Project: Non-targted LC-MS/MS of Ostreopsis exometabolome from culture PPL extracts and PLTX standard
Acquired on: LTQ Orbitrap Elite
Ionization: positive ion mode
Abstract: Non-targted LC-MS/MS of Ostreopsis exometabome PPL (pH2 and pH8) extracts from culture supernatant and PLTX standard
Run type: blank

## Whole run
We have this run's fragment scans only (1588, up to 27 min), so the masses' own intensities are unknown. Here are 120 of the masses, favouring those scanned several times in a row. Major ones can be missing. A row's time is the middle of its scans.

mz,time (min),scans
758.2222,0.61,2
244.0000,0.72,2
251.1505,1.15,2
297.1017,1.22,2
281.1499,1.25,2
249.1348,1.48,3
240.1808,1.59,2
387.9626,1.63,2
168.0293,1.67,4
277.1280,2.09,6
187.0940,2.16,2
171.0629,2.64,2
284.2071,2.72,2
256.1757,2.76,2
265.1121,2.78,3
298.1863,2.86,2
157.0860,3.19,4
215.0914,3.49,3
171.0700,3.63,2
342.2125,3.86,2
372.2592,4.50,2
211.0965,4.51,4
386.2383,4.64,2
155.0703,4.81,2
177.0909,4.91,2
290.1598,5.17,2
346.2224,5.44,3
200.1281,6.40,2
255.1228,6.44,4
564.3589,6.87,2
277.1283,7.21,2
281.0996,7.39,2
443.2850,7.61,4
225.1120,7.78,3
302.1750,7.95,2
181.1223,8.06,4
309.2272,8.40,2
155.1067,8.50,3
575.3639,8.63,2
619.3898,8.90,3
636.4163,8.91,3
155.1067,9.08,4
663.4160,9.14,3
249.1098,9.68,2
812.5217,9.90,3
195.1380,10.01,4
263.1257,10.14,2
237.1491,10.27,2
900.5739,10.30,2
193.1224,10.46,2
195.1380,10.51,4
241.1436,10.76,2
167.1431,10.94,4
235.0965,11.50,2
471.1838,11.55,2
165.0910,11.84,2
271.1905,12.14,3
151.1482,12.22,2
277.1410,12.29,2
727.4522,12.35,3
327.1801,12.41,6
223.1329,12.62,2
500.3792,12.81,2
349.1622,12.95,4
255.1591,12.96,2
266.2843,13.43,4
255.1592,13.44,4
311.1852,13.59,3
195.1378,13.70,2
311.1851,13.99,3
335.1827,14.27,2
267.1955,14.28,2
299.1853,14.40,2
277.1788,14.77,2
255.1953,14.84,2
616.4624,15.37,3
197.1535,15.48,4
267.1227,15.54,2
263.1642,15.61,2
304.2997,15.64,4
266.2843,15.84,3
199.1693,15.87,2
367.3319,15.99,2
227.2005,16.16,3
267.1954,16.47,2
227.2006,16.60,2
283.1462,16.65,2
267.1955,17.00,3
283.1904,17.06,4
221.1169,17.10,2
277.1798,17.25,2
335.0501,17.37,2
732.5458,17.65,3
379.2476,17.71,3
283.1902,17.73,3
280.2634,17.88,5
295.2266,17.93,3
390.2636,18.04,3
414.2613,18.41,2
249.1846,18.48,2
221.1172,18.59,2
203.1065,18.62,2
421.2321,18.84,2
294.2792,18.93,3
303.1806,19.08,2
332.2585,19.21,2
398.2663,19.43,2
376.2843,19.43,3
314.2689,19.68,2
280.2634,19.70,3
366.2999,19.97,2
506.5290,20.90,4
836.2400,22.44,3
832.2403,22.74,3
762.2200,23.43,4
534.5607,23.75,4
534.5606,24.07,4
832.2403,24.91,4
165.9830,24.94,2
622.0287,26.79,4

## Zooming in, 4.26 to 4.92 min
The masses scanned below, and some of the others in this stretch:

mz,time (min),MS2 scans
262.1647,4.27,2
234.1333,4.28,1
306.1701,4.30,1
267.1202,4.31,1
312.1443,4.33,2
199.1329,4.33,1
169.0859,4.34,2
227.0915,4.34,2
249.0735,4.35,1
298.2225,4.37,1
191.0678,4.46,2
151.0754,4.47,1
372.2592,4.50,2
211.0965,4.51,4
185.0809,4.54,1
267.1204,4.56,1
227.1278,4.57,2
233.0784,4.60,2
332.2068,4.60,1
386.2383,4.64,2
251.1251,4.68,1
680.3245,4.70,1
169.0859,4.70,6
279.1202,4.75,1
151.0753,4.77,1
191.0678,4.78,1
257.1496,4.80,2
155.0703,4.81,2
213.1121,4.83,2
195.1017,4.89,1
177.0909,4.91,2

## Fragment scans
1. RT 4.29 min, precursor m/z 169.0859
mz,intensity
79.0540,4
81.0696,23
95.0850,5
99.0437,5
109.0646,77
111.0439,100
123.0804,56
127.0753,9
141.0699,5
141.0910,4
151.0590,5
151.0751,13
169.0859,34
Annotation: Ion C9H13O3+, likely [M+H]+ of C9H12O3; structure open.
Candidates for C9H12O3 [M+H]+, with the chance of each: 3-methyl-2-(3-oxobutyl)-2H-furan-5-one, CC(=O)CCC1OC(=O)C=C1C: 0.08; 3,5-dimethyl-5-(2-oxopropyl)furan-2-one, CC(=O)CC1(C)C=C(C)C(=O)O1: 0.05; CC(=O)CCC1=C(C)COC1=O (in silico): 0.04; none of these: 0.83

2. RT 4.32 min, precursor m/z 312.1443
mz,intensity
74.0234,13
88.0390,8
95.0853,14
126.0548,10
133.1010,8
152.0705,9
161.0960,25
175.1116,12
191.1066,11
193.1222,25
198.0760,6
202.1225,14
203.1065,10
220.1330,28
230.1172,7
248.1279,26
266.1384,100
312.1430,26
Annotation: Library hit: 3-Pyrrolidineacetic acid, 2-carboxy-4-[(1Z,3E,5R)-5-carboxy-1-methyl-1,3-hexadien-1-yl]-, (2S,3S,4S)-; C15H21NO6; [M+H]+; CC(=CC=CC(C)C(=O)O)C1CNC(C(=O)O)C1CC(=O)O. (Organic acids and derivatives / Carboxylic acids and derivatives)

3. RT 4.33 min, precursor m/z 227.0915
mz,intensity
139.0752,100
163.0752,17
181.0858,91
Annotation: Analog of 46-dimethylcurvulinic acid (CC(=O)c1c(O)c(C)c(O)c(C)c1CC(=O)O); mass difference -12.0000, -C. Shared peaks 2, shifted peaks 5. Ion C11H15O5+, neutral C11H14O5. The scaffold is a hypothesis.

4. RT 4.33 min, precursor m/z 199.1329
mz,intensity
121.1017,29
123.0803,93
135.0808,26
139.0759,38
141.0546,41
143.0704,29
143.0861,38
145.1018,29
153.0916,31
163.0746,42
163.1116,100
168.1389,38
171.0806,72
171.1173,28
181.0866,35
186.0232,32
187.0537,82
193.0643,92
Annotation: Tentative composition C11H19O3+.

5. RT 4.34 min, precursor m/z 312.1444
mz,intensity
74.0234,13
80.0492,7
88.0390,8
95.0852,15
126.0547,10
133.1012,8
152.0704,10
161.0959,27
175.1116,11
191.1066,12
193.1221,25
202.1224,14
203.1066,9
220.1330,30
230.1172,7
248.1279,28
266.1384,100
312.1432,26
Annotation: 3-Pyrrolidineacetic acid, 2-carboxy-4-[(1Z,3E,5R)-5-carboxy-1-methyl-1,3-hexadien-1-yl]-, (2S,3S,4S)-, C15H21NO6, [M+H]+, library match (level 2). SMILES CC(=CC=CC(C)C(=O)O)C1CNC(C(=O)O)C1CC(=O)O. Belongs to Organic acids and derivatives > Carboxylic acids and derivatives.

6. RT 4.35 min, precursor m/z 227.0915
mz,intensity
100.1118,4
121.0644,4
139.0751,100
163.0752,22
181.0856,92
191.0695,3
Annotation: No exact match. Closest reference: 46-dimethylcurvulinic acid, CC(=O)c1c(O)c(C)c(O)c(C)c1CC(=O)O ([M+H]+ 239.0914), shifted by -12.0000 (-C). (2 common, 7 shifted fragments) Ion C11H15O5+, neutral C11H14O5. The formula is firmer than the structure.

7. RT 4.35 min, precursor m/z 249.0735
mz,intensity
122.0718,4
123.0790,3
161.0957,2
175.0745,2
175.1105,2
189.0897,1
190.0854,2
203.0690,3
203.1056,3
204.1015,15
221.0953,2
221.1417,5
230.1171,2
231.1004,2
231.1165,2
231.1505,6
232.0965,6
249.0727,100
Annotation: Appears at about the same time as scan 6, and together they fit one molecule, C11H14O5, as [M+H]+ there and [M+Na]+ here. The ion is then C11H14NaO5+.

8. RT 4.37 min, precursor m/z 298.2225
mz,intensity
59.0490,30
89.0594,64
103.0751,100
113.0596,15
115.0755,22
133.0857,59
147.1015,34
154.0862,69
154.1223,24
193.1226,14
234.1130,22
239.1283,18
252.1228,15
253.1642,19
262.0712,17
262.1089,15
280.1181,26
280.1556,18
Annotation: Tentative composition C13H32NO6+. A better scan would help confirm this.

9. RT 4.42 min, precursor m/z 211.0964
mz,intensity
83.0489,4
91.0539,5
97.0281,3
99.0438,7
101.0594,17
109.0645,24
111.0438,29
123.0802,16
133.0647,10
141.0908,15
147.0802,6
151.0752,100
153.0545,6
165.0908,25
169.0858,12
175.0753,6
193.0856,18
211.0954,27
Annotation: The ion is C11H15O4+.

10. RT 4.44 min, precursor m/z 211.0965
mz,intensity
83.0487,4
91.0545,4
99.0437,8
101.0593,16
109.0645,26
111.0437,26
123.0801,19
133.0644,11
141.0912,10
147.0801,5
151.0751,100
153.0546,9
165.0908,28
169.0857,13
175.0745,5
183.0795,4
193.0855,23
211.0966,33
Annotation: Ion C11H15O4+, likely [M+H]+ of C11H14O4; structure open.

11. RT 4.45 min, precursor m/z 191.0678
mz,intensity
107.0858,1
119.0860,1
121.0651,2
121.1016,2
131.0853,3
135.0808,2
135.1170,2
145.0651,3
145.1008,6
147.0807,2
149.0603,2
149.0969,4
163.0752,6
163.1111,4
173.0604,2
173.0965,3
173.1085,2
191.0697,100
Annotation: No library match. No confident formula. Fragments with one fitting formula: 135.0808 C9H11O+, 121.0651 C8H9O+, 107.0858 C8H11+.

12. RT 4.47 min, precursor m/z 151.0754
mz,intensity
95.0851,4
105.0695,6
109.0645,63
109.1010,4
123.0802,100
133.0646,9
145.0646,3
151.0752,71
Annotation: The ion is C9H11O2+.

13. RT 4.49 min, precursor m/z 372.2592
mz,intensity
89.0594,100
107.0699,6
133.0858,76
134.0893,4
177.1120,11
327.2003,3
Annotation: Ion C16H38NO8+, likely [M+NH4]+ of C16H34O8; structure open. Class: Organooxygen compounds.

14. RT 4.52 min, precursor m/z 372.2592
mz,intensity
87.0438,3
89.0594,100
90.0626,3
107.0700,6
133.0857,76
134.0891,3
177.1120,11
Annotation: Ion C16H38NO8+, likely [M+NH4]+ of C16H34O8; structure open. Class: Organooxygen compounds.

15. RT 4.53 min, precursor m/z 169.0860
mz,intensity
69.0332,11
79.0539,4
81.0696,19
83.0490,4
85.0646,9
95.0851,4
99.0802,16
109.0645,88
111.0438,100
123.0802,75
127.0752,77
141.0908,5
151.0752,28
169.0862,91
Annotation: The ion is C9H13O3+.

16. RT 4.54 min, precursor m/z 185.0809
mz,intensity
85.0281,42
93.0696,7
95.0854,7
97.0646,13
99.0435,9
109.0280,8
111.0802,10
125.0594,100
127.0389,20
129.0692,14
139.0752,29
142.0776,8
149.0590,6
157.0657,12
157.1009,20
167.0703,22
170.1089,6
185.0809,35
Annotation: The ion is C9H13O4+.

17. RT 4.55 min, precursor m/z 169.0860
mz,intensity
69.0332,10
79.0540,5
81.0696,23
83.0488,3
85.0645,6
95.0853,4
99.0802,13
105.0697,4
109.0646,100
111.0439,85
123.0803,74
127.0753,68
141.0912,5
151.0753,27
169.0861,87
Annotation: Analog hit: 3-hydroxy-4,6-nonadienoic acid | CCC=CC=CC(O)CC(=O)O | [M+H-H2O]+ | delta +15.9949 | +O. 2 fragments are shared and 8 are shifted. That gives C9H13O3+. The link is tentative.

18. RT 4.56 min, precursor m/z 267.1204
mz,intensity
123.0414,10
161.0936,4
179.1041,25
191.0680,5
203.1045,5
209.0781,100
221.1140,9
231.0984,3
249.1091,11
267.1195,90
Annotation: Ion C12H20NaO5+, likely [M+Na]+ of C12H20O5; structure open.

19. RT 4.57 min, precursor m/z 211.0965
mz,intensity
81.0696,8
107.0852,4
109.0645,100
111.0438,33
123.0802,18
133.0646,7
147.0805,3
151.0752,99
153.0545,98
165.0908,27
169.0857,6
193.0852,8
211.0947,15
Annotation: Ion C11H15O4+, likely [M+H]+ of C11H14O4; structure open.

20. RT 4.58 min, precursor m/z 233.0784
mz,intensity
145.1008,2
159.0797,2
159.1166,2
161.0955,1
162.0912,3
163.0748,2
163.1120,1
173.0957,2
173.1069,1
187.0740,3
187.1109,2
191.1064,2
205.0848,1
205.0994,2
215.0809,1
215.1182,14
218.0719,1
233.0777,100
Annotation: The ion is C11H14NaO4+. Another ion of the same compound would help confirm this.

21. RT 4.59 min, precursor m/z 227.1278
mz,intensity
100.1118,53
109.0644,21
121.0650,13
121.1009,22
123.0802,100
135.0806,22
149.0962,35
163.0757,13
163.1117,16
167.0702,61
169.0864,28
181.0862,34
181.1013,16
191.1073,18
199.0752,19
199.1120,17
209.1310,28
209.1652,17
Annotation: The ion is C12H19O4+.

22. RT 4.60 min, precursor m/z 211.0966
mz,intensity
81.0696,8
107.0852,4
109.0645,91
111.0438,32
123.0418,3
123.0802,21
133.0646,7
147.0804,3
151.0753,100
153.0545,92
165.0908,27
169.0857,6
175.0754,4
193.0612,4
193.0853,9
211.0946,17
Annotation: Ion C11H15O4+, likely [M+H]+ of C11H14O4; structure open.

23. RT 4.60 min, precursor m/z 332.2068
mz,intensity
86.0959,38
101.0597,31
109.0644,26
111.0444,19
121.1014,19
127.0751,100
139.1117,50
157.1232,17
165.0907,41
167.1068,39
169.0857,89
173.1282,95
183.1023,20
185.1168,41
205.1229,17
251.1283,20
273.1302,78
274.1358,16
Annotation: Tentative composition C16H30NO6+.

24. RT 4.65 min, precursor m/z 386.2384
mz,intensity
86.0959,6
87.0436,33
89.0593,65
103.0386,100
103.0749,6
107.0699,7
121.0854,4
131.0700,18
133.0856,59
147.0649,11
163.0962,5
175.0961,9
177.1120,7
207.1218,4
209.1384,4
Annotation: Ion C16H36NO9+, likely [M+NH4]+ of C16H32O9; structure open. Class: Carboxylic acids and derivatives.
Candidates for C16H32O9 [M+NH4]+, with the chance of each: CCOC(=O)COCCOCCOCCOCCOCCOCCO: 0.47; COC(=O)CCOCCOCCOCCOCCOCCOCCO: 0.04; OCCOCCOCCOC=COCCOCCOCCOCCO (in silico): 0.03; none of these: 0.46

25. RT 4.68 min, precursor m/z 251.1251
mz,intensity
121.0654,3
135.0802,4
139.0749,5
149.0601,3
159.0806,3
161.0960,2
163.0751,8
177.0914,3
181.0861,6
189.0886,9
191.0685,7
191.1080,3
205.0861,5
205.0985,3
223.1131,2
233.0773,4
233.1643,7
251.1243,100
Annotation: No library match. No confident formula.

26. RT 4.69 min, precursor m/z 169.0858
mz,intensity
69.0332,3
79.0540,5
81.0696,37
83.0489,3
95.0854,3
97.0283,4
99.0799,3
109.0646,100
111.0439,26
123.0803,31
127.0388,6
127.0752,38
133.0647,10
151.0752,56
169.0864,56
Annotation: The ion is C9H13O3+.
Candidates for C9H12O3 [M+H]+, with the chance of each: 3-methyl-2-(3-oxobutyl)-2H-furan-5-one, CC(=O)CCC1OC(=O)C=C1C: 0.09; Epoxyoxophorone, CC1(C)CC(=O)C2OC2(C)C1=O: 0.04; 2-(3-oxobutyl)cyclopentane-1,3-dione, CC(=O)CCC1C(=O)CCC1=O: 0.03; CC(=O)CCC1=C(C)COC1=O (in silico): 0.03; none of these: 0.81

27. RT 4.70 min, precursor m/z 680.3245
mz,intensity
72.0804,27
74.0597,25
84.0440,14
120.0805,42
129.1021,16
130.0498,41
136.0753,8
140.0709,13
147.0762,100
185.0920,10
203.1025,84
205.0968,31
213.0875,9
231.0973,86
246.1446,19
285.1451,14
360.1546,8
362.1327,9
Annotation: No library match. No confident formula. Fragments with one fitting formula: 147.0762 C5H11N2O3+, 130.0498 C5H8NO3+, 120.0805 C8H10N+, 74.0597 C3H8NO+, 72.0804 C4H10N+.

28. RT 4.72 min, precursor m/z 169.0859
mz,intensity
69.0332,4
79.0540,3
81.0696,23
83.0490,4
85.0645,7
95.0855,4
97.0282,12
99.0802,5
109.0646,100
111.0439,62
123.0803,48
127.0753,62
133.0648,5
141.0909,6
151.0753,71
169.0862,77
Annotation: Level 3: related to the [M+H-H2O]+ ion of 3-hydroxy-4,6-nonadienoic acid, CCC=CC=CC(O)CC(=O)O, with +O (+15.9949 Da). 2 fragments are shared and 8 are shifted. That gives C9H13O3+. The link is tentative.

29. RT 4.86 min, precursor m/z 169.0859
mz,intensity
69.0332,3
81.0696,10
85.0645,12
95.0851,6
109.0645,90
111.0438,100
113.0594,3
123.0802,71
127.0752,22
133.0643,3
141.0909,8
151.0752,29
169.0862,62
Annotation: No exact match. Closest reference: 3-hydroxy-4,6-nonadienoic acid, CCC=CC=CC(O)CC(=O)O ([M+H-H2O]+ 153.0910), shifted by +15.9949 (+O). 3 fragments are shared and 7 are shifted. That gives C9H13O3+. The link is tentative.

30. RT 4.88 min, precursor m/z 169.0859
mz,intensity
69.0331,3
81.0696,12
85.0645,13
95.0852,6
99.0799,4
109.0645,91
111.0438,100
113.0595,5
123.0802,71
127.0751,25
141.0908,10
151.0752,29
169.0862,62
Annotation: The ion is C9H13O3+.
Candidates for C9H12O3 [M+H]+, with the chance of each: 3-methyl-2-(3-oxobutyl)-2H-furan-5-one, CC(=O)CCC1OC(=O)C=C1C: 0.09; Epoxyoxophorone, CC1(C)CC(=O)C2OC2(C)C1=O: 0.04; 2-(3-oxobutyl)cyclopentane-1,3-dione, CC(=O)CCC1C(=O)CCC1=O: 0.03; CC(=O)CCC1=C(C)COC1=O (in silico): 0.03; none of these: 0.81

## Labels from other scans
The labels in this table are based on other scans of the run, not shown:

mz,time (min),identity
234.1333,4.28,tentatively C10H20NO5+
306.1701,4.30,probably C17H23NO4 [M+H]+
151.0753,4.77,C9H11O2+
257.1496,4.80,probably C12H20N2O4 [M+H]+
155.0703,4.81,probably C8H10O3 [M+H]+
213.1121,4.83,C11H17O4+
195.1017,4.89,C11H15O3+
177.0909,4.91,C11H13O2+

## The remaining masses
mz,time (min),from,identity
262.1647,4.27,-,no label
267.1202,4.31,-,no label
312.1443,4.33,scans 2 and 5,"putatively 3-Pyrrolidineacetic acid, 2-carboxy-4-[(1Z,3E,5R)-5-carboxy-1-methyl-1,3-hexadien-1-yl]-, (2S,3S,4S)-, C15H21NO6 [M+H]+"
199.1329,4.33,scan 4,tentatively C11H19O3+
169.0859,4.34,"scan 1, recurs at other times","probably C9H12O3 [M+H]+ (perhaps background, or a peak's tail)"
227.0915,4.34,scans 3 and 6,probably C11H14O5 [M+H]+
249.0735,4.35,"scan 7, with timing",probably [M+Na]+ of the molecule that gives 227.0915 (C11H14O5)
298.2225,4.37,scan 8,tentatively C13H32NO6+
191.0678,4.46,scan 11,no label
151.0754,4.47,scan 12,C9H11O2+
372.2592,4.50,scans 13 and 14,probably C16H34O8 [M+NH4]+
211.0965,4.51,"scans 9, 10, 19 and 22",probably C11H14O4 [M+H]+
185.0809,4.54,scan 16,C9H13O4+
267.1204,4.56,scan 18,probably C12H20O5 [M+Na]+
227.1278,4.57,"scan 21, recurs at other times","C12H19O4+ (perhaps background, or a peak's tail)"
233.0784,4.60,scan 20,probably C11H14NaO4+
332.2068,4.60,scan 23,tentatively C16H30NO6+
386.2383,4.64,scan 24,probably C16H32O9 [M+NH4]+
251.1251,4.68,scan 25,no label
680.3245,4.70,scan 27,no label
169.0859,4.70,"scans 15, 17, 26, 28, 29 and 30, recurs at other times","C9H13O3+ (perhaps background, or a peak's tail)"
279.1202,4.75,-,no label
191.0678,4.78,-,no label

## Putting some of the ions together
- At 4.34 min, 2 masses probably come from one molecule, C11H14O5: 227.0915 [M+H]+ and 249.0735 [M+Na]+.